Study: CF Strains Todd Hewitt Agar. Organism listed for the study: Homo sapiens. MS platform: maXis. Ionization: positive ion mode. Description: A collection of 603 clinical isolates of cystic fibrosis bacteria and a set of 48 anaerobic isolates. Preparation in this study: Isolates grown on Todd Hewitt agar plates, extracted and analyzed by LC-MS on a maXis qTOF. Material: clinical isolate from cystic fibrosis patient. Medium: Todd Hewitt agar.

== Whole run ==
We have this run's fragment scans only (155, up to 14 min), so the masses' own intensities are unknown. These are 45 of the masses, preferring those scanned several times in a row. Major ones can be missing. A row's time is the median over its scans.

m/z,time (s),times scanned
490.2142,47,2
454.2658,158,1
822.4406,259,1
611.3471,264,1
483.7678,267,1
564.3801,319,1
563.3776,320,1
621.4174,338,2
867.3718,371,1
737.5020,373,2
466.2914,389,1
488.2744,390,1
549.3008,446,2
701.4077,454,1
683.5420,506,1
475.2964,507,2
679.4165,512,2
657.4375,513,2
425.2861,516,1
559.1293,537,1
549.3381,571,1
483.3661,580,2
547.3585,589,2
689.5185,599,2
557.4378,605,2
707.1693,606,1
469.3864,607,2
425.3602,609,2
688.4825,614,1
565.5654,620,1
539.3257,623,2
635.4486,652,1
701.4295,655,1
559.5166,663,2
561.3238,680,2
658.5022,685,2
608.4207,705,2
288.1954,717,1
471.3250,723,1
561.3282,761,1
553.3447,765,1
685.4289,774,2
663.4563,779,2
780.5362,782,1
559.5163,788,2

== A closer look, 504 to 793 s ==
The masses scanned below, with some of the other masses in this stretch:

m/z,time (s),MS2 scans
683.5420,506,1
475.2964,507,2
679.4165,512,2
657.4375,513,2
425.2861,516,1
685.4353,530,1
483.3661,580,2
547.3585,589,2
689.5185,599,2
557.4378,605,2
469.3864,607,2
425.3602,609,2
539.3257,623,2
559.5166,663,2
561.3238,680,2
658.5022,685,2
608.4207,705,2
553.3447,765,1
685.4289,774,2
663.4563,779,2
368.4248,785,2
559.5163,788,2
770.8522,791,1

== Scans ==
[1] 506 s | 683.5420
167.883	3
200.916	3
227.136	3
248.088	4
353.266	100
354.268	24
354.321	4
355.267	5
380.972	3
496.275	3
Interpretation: Composition C38H76NaO8+; not identified further. This scan alone may not settle the call. Confidence 0.93.

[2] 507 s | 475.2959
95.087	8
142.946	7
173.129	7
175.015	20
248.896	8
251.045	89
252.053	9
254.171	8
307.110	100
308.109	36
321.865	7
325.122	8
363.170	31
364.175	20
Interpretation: Tentative composition C28H44O4P+. Confidence 0.80. Likely class: Organic phosphoric acids and derivatives.
Fragment ions: 363.170 C20H28O4P+; 307.110 C16H20O4P+; 251.045 C12H12O4P+; 175.015 C6H8O4P+
Candidates for C28H43O4P [M+H]+, with the chance of each: CC(C)(C)CC(C)(C)c1ccc(OP(=O)(O)Oc2ccc(C(C)(C)CC(C)(C)C)cc2)cc1: 0.22; bis(4-tert-butylphenyl) 2-ethylhexyl phosphate, CCCCC(CC)COP(=O)(Oc1ccc(C(C)(C)C)cc1)Oc1ccc(C(C)(C)C)cc1: 0.09; bis(2,4-ditert-butylphenyl) hydrogen phosphate, CC(C)(C)c1ccc(OP(=O)(O)Oc2ccc(C(C)(C)C)cc2C(C)(C)C)c(C(C)(C)C)c1: 0.07; CC(C)(C)CC(C)(C)c1ccccc1OP(=O)(O)Oc1ccccc1C(C)(C)CC(C)(C)C: 0.03; something else: 0.59

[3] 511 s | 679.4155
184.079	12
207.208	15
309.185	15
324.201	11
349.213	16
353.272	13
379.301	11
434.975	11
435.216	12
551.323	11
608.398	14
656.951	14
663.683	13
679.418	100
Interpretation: Tentative composition C39H60NaO8+. Another ion of the same compound would help confirm this.

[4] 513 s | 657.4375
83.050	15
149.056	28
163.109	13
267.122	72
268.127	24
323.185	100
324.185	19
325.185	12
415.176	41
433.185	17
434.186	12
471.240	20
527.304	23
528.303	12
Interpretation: Likely formula C39H60O8 ([M+H]+, ion C39H61O8+). Confidence 0.74.
Fragment ions: 471.240 C27H35O7+; 433.185 C23H29O8+; 415.176 C23H27O7+; 325.185 C14H29O8+; 323.185 C18H27O5+; 267.122 C14H19O5+
Candidates for C39H60O8 [M+H]+, with the chance of each: CC(C)(C)c1cc(CCC(=O)OCC(CO)(CO)COC(=O)CCc2cc(C(C)(C)C)c(O)c(C(C)(C)C)c2)cc(C(C)(C)C)c1O: 0.43; CC(C)(C)c1cc(CCC(=O)OCC(C)(COC(=O)CCc2cc(C(C)(C)C)c(O)c(C(C)(C)C)c2)C(O)O)cc(C(C)(C)C)c1O: 0.06; something else: 0.51

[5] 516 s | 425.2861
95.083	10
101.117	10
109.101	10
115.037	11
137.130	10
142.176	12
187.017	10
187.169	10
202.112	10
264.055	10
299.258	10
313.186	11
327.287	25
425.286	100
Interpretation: Tentative composition C22H42NaO6+. This scan alone may not settle the call.

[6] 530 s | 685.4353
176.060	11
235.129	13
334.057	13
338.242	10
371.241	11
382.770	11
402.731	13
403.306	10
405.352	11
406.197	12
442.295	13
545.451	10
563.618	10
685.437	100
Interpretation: Composition C42H63NaO4P+; not identified further. Another ion of the same compound would help confirm this.

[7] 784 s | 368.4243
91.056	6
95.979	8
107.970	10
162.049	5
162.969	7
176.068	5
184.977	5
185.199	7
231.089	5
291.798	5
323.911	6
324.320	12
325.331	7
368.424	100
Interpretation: Tentative composition C25H54N+. This scan alone may not settle the call.

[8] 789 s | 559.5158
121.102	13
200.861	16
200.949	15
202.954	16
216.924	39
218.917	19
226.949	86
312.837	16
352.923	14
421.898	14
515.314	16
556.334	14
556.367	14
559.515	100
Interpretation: Fragments with one fitting formula: 121.102 C9H13+. No formula scored well. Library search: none.

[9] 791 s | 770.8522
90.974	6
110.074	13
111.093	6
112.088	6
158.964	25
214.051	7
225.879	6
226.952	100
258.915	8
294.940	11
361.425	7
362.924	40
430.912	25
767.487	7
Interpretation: Likely salt cluster ion. This scan alone may not settle the call. Confidence 0.88.

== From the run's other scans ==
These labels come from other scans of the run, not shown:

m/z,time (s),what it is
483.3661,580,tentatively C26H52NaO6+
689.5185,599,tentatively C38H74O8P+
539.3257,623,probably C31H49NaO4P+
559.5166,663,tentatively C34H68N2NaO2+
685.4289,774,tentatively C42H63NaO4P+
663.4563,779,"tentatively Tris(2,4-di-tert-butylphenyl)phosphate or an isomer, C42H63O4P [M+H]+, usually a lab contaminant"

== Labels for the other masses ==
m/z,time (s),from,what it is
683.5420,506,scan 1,probably C38H76NaO8+
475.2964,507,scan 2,tentatively C28H44O4P+
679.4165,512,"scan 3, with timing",probably [M+Na]+ of the molecule that gives 657.4375 (C39H60O8)
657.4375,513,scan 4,probably C39H60O8 [M+H]+
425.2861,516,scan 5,tentatively C22H42NaO6+
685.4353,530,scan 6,probably C42H63NaO4P+
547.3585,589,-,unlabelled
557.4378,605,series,"probably a PEG-type polymer or detergent, in a series 44.026 Da apart in neutral mass"
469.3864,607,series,"probably a PEG-type polymer or detergent, in a series 44.026 Da apart in neutral mass"
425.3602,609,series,"probably a PEG-type polymer or detergent, in a series 44.026 Da apart in neutral mass"
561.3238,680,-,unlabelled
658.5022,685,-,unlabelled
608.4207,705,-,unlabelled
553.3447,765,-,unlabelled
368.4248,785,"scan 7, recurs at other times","tentatively C25H54N+ (perhaps background, or a peak's tail)"
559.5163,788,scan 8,unlabelled
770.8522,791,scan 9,probably a salt cluster ion

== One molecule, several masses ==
- At 513 s, 2 masses probably come from one molecule, C39H60O8: 657.4375 [M+H]+ and 679.4165 [M+Na]+.